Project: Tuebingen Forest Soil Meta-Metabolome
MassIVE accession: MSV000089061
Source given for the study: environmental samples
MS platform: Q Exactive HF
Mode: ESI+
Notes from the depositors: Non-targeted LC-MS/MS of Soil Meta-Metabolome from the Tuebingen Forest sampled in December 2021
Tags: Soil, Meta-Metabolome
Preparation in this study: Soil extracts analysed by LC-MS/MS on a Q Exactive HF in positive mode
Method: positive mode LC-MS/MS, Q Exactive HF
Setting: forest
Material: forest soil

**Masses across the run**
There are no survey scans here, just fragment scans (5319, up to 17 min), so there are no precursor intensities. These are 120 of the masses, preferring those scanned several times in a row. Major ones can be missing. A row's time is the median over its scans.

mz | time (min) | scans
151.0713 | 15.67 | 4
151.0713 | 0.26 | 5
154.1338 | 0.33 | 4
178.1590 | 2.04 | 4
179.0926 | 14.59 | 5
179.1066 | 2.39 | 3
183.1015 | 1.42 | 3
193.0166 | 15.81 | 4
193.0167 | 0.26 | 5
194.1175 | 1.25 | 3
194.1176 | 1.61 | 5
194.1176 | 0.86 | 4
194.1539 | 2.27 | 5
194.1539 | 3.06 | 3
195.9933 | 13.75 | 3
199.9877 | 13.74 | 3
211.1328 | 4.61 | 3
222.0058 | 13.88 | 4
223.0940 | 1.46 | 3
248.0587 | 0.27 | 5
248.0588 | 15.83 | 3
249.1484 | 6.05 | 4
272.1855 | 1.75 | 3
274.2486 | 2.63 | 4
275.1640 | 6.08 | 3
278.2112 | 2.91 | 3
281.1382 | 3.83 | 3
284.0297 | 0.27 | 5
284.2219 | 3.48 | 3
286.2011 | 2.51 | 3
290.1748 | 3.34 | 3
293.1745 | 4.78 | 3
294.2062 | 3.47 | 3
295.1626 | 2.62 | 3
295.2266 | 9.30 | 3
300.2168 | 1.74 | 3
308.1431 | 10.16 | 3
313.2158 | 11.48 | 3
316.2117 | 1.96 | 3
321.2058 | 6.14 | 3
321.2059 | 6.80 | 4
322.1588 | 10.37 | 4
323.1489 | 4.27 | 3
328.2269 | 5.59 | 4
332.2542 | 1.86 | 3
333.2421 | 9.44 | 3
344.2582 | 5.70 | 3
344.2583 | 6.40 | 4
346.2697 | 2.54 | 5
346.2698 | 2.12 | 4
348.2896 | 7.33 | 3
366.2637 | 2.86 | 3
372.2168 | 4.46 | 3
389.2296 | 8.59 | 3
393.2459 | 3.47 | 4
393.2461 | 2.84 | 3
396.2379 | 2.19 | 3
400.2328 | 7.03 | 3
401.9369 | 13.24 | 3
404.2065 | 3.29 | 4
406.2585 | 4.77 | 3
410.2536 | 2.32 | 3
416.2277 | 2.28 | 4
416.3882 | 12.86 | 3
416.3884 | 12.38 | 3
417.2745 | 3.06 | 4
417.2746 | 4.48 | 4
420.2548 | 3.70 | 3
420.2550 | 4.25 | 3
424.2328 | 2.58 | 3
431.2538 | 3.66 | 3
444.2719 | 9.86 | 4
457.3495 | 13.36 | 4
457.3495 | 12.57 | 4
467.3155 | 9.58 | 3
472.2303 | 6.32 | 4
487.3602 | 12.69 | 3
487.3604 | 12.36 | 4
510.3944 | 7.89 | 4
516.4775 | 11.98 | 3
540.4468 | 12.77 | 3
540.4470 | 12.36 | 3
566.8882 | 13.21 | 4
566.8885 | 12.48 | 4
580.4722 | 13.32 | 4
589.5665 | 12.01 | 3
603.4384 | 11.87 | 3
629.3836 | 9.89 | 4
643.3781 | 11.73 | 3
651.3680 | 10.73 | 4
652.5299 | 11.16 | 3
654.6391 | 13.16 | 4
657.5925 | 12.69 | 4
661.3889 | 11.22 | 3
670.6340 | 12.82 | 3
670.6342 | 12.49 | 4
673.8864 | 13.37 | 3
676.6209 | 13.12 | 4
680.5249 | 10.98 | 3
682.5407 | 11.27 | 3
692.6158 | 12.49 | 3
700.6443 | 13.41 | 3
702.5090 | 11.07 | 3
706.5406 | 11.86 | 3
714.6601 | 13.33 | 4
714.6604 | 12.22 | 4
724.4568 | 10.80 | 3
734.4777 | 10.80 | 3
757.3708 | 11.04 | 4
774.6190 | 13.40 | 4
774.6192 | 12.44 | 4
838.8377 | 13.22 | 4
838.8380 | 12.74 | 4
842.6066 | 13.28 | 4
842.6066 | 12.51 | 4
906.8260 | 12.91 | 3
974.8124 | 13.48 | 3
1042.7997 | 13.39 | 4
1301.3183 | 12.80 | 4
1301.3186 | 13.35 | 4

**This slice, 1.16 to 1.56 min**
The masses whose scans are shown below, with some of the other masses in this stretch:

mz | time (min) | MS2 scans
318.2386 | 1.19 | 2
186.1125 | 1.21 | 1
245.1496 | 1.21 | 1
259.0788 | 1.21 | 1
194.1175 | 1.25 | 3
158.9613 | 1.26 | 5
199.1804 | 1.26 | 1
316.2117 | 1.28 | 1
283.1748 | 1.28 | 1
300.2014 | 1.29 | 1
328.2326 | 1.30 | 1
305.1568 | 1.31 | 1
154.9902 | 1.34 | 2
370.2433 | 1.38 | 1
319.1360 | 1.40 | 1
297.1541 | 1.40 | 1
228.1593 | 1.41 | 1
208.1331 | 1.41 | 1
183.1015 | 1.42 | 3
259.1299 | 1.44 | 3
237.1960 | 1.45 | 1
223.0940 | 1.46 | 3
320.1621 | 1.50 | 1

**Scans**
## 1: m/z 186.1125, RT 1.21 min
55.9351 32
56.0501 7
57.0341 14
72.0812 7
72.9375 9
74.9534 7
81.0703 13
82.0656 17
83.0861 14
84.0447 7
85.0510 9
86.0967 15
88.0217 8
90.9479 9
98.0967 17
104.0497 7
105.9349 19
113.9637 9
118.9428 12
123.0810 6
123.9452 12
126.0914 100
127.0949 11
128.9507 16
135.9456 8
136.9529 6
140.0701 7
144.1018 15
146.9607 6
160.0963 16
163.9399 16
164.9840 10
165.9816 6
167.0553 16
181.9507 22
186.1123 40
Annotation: Ion C9H16NO3+, likely [M+H]+ of C9H15NO3; structure open. (p = 0.71).
Peak assignments: 186.1123: C9H16NO3+ (precursor); 160.0963: C7H14NO3+ (C2H2 lost); 144.1018: C7H14NO2+ (C2H2O lost); 140.0701: C7H10NO2+ (C2H6O lost); 126.0914: C7H12NO+ (C2H4O2 lost); 123.0810: C8H11O+ (CH5NO2 lost); 104.0497: C7H6N+; 98.0967: C6H12N+ (C3H4O3 lost); 86.0967: C5H12N+; 84.0447: C4H6NO+; 83.0861: C6H11+; 82.0656: C5H8N+; 81.0703: C6H9+; 72.0812: C4H10N+; 57.0341: C3H5O+; 56.0501: C3H6N+

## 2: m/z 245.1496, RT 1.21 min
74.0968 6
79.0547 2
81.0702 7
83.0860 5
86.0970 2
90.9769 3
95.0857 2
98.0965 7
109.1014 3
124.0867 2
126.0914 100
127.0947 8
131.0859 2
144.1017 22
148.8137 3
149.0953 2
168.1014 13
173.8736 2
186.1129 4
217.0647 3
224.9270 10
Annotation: Composition C11H21N2O4+; not identified further. (p = 0.91).
Peak assignments: 186.1129: C9H16NO3+ (C2H5NO lost); 168.1014: C9H14NO2+ (C2H7NO2 lost); 144.1017: C7H14NO2+; 126.0914: C7H12NO+; 98.0965: C6H12N+; 83.0860: C6H11+; 81.0702: C6H9+; 74.0968: C4H12N+

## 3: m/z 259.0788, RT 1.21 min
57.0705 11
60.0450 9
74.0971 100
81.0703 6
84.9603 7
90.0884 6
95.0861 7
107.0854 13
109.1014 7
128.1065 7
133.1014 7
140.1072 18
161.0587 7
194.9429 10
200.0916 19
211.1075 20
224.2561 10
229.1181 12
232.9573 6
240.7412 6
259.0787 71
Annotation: Low-mass fragments fit 107.0854 C8H11+, 95.0861 C7H11+, 81.0703 C6H9+. Formula: undetermined. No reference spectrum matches.

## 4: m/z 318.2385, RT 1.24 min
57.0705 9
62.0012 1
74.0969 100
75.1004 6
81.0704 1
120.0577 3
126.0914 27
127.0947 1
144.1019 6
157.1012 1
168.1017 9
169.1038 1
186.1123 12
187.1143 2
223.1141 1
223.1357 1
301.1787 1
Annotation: Formula candidates: C15H32N3O4+ 0.71. If right, neutral C15H31N3O4, [M+H]+. Assuming C15H32N3O4+: assigned product ions: 186.1123 C9H16NO3+, 168.1017 C9H14NO2+, 144.1019 C7H14NO2+, 126.0914 C7H12NO+, 74.0969 C4H12N+, 57.0705 C4H9+. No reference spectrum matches.

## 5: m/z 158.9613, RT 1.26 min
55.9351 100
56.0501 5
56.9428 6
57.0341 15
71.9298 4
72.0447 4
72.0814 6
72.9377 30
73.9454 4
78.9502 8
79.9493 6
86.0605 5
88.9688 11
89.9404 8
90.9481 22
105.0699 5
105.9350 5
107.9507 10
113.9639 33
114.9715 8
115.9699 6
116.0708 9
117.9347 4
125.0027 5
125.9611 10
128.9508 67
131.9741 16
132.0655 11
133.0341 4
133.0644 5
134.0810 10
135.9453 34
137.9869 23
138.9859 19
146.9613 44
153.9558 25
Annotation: Likely salt cluster ion. (p = 0.80)

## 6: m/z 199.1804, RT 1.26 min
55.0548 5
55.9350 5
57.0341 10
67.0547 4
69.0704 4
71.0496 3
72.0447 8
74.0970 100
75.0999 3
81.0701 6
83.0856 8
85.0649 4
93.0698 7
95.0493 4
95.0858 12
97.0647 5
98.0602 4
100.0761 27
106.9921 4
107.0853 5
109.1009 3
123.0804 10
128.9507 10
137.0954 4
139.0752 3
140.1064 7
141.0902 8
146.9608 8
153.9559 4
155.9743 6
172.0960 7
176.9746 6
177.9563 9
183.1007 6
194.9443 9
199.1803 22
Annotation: Ion formula probably C11H23N2O+. (p = 0.69).
Structure candidates for C11H22N2O [M+H]+, most likely first: 3-cyclohexyl-1,1-diethylurea, CCN(CC)C(=O)NC1CCCCC1: 0.18; not listed: 0.82
Peak assignments: 199.1803: C11H23N2O+ (precursor); 140.1064: C8H14NO+ (C3H9N lost); 107.0853: C8H11+; 100.0761: C5H10NO+ (C6H13N lost); 98.0602: C5H8NO+; 97.0647: C6H9O+; 95.0858: C7H11+; 95.0493: C6H7O+; 93.0698: C7H9+; 83.0856: C6H11+; 81.0701: C6H9+; 74.0970: C4H12N+; 72.0447: C3H6NO+; 69.0704: C5H9+; 67.0547: C5H7+; 57.0341: C3H5O+; 55.0548: C4H7+

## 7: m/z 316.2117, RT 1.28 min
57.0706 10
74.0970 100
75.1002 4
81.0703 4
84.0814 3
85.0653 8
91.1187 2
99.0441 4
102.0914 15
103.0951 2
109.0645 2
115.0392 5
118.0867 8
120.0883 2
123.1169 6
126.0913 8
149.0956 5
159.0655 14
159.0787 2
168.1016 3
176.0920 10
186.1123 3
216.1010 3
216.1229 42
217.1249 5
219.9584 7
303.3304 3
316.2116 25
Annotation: Ion C16H30NO5+, likely [M+H]+ of C16H29NO5; structure open. (p = 0.88).
Structure candidates for C16H29NO5 [M+H]+, most likely first: COC(=O)CCC(=O)OCCN1C(C)(C)CC(O)CC1(C)C: 0.45; C=C(CC(=O)OC)OOCCN1C(C)(C)CC(O)CC1(C)C: 0.14; CC1(C)CC(O)CC(C)(C)N1CCOC(=O)CCCC(=O)O (in silico): 0.03; not listed: 0.38
Peak assignments: 316.2116: C16H30NO5+ (precursor); 216.1229: C10H18NO4+; 176.0920: C7H14NO4+; 159.0655: C7H11O4+; 126.0913: C7H12NO+; 118.0867: C5H12NO2+; 115.0392: C5H7O3+; 102.0914: C5H12NO+; 85.0653: C5H9O+; 74.0970: C4H12N+; 57.0706: C4H9+

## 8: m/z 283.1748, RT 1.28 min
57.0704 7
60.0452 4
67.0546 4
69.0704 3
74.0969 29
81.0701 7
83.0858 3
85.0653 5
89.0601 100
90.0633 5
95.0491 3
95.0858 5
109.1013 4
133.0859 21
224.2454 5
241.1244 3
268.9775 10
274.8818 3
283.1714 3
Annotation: Tentatively Hexaethylene glycol, OCCOCCOCCOCCOCCOCCO (C12H26O7, [M+H]+). (p = 0.53). Class: Organooxygen compounds.
Structure candidates for C12H26O7 [M+H]+, most likely first: Hexaethylene glycol, OCCOCCOCCOCCOCCOCCO: 0.53; not listed: 0.47
Peak assignments: 95.0858: C7H11+; 89.0601: C4H9O2+; 85.0653: C5H9O+; 81.0701: C6H9+; 57.0704: C4H9+

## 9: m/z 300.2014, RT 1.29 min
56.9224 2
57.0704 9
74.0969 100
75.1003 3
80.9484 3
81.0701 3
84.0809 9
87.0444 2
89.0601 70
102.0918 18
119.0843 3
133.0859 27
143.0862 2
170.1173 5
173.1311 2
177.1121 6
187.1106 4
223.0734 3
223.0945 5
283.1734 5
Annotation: Appears at about the same time as scan 8, and together they fit one molecule, C12H26O7, as [M+H]+ there and [M+NH4]+ here. So this ion is probably C12H30NO7+.
Peak assignments: 170.1173: C9H16NO2+; 89.0601: C4H9O2+; 57.0704: C4H9+

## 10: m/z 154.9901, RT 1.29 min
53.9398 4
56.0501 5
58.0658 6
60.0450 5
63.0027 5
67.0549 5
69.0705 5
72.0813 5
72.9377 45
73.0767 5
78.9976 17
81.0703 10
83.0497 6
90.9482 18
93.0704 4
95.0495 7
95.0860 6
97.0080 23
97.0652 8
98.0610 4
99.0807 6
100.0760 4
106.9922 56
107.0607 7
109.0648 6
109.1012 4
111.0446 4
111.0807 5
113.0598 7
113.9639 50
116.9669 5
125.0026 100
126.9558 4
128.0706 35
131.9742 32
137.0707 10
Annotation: Reads as iron adduct ion (FeC4H7N2O+). This scan alone may not settle the call. (p = 0.89)

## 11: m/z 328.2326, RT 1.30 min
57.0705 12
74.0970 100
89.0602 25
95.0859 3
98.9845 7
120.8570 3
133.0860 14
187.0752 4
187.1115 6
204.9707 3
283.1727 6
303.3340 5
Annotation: Composition C14H34NO7+; not identified further. (p = 0.94). Class: Organooxygen compounds. This scan alone may not settle the call.
Peak assignments: 89.0602: C4H9O2+; 57.0705: C4H9+

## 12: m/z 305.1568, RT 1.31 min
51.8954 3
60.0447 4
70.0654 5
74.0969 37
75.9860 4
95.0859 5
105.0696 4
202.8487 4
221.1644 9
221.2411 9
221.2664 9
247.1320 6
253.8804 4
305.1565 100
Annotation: Elutes with scan 8, and together they fit one molecule, C12H26O7, as [M+H]+ there and [M+Na]+ here. Without that clue: Low-mass fragments fit 105.0696 C8H9+, 95.0859 C7H11+, 74.0969 C4H12N+, 70.0654 C4H8N+, 60.0447 C2H6NO+. Formula: undetermined. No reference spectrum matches.

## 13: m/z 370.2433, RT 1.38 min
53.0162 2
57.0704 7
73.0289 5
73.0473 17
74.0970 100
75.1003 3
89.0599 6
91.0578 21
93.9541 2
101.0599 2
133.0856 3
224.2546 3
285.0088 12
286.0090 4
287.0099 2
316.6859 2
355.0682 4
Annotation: Ion formula probably C16H36NO8+. This spectrum alone may not be enough to confirm it. (p = 0.65).
Peak assignments: 89.0599: C4H9O2+; 73.0289: C3H5O2+; 57.0704: C4H9+

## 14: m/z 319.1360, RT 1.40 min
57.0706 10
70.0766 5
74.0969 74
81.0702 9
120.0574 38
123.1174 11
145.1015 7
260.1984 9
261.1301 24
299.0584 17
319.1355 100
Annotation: Composition C12H24NaO8+; not identified further. This ion alone may not settle the call.

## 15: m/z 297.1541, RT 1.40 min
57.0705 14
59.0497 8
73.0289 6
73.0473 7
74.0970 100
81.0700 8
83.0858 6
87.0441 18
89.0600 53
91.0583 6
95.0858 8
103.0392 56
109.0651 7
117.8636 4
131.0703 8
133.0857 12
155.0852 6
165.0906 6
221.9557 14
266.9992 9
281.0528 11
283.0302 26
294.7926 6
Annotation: Ion C12H25O8+, likely [M+H]+ of C12H24O8; structure open. (p = 0.89).
Peak assignments: 165.0906: C10H13O2+; 131.0703: C6H11O3+; 109.0651: C7H9O+; 103.0392: C4H7O3+; 95.0858: C7H11+; 89.0600: C4H9O2+; 87.0441: C4H7O2+; 83.0858: C6H11+; 81.0700: C6H9+; 73.0289: C3H5O2+; 59.0497: C3H7O+; 57.0705: C4H9+

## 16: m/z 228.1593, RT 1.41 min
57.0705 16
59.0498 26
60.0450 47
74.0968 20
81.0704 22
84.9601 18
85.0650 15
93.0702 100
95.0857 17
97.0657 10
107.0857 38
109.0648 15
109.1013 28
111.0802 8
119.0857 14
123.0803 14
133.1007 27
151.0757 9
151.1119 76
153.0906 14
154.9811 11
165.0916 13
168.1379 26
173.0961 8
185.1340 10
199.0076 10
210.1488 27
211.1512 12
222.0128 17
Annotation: Composition C12H22NO3+; not identified further. (p = 1.00).
Peak assignments: 210.1488: C12H20NO2+ (H2O lost); 168.1379: C10H18NO+ (C2H4O2 lost); 165.0916: C10H13O2+; 153.0906: C9H13O2+ (C3H9NO lost); 151.1119: C10H15O+ (C2H7NO2 lost); 151.0757: C9H11O2+; 123.0803: C8H11O+; 119.0857: C9H11+; 111.0802: C7H11O+; 109.1013: C8H13+; 109.0648: C7H9O+; 107.0857: C8H11+; 97.0657: C6H9O+; 95.0857: C7H11+; 93.0702: C7H9+; 85.0650: C5H9O+; 81.0704: C6H9+; 59.0498: C3H7O+; 57.0705: C4H9+

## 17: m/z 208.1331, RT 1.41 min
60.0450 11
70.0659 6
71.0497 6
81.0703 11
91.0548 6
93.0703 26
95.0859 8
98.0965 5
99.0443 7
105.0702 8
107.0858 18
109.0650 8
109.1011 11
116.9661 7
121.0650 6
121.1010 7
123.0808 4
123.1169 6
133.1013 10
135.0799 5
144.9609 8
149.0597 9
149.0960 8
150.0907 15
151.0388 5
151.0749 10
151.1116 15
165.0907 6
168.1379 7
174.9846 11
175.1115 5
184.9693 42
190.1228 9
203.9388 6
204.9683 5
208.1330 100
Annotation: Ion formula probably C12H18NO2+. This scan alone may not settle the call. (p = 0.82).
Peak assignments: 208.1330: C12H18NO2+ (precursor); 190.1228: C12H16NO+ (H2O lost); 165.0907: C10H13O2+ (C2H5N lost); 151.1116: C10H15O+ (C2H3NO lost); 151.0749: C9H11O2+ (C3H7N lost); 150.0907: C9H12NO+ (C3H6O lost); 149.0597: C9H9O2+ (C3H9N lost); 135.0799: C9H11O+ (C3H7NO lost); 123.0808: C8H11O+ (C4H7NO lost); 121.0650: C8H9O+ (C4H9NO lost); 109.1011: C8H13+ (C4H5NO2 lost); 109.0650: C7H9O+ (C5H9NO lost); 107.0858: C8H11+; 105.0702: C8H9+; 99.0443: C5H7O2+; 98.0965: C6H12N+; 95.0859: C7H11+; 93.0703: C7H9+; 91.0548: C7H7+; 81.0703: C6H9+; 71.0497: C4H7O+; 70.0659: C4H8N+; 60.0450: C2H6NO+

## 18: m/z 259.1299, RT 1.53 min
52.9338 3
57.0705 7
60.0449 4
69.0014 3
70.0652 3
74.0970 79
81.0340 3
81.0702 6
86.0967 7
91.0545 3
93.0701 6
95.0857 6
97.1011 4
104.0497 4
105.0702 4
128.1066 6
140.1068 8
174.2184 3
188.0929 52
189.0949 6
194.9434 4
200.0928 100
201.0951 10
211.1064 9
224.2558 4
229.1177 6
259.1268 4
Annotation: Low-mass fragments fit 140.1068 C8H14NO+, 95.0857 C7H11+, 93.0701 C7H9+, 86.0967 C5H12N+, 81.0702 C6H9+, 74.0970 C4H12N+. Formula: undetermined. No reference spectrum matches.

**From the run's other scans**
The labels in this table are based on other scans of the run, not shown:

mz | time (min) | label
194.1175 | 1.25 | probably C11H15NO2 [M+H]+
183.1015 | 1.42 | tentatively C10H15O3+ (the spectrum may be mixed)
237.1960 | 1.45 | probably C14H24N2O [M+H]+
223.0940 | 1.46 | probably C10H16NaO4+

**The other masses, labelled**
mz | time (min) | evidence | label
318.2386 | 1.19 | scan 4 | unknown
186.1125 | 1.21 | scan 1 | probably C9H15NO3 [M+H]+
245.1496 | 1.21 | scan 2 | C11H21N2O4+
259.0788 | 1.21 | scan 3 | unknown
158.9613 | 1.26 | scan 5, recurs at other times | probably a salt cluster ion (perhaps background, or a peak's tail)
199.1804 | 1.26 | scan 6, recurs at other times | tentatively C11H23N2O+ (perhaps background, or a peak's tail)
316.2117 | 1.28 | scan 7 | probably C16H29NO5 [M+H]+
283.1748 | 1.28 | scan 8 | tentatively Hexaethylene glycol, C12H26O7 [M+H]+, usually a lab contaminant
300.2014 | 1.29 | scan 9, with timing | probably [M+NH4]+ of the molecule that gives 283.1748 (tentatively Hexaethylene glycol), usually a lab contaminant
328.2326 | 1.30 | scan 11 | probably C14H34NO7+
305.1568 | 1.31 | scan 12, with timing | probably [M+Na]+ of the molecule that gives 283.1748 (tentatively Hexaethylene glycol), usually a lab contaminant
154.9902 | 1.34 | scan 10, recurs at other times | probably an iron adduct ion (perhaps background, or a peak's tail)
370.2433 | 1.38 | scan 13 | tentatively C16H36NO8+
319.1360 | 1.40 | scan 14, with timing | probably [M+Na]+ of the molecule that gives 297.1541 (C12H24O8)
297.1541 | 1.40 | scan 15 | probably C12H24O8 [M+H]+
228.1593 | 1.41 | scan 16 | C12H22NO3+
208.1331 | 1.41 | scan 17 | tentatively C12H18NO2+
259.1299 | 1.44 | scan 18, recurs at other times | unknown (perhaps background, or a peak's tail)
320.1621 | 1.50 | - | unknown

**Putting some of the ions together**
- At 1.28 min, 3 masses probably come from one molecule, tentatively Hexaethylene glycol (C12H26O7), usually a lab contaminant: 283.1748 [M+H]+, 305.1568 [M+Na]+ and 300.2014 [M+NH4]+.
- At 1.40 min, 2 masses probably come from one molecule, C12H24O8: 297.1541 [M+H]+ and 319.1360 [M+Na]+.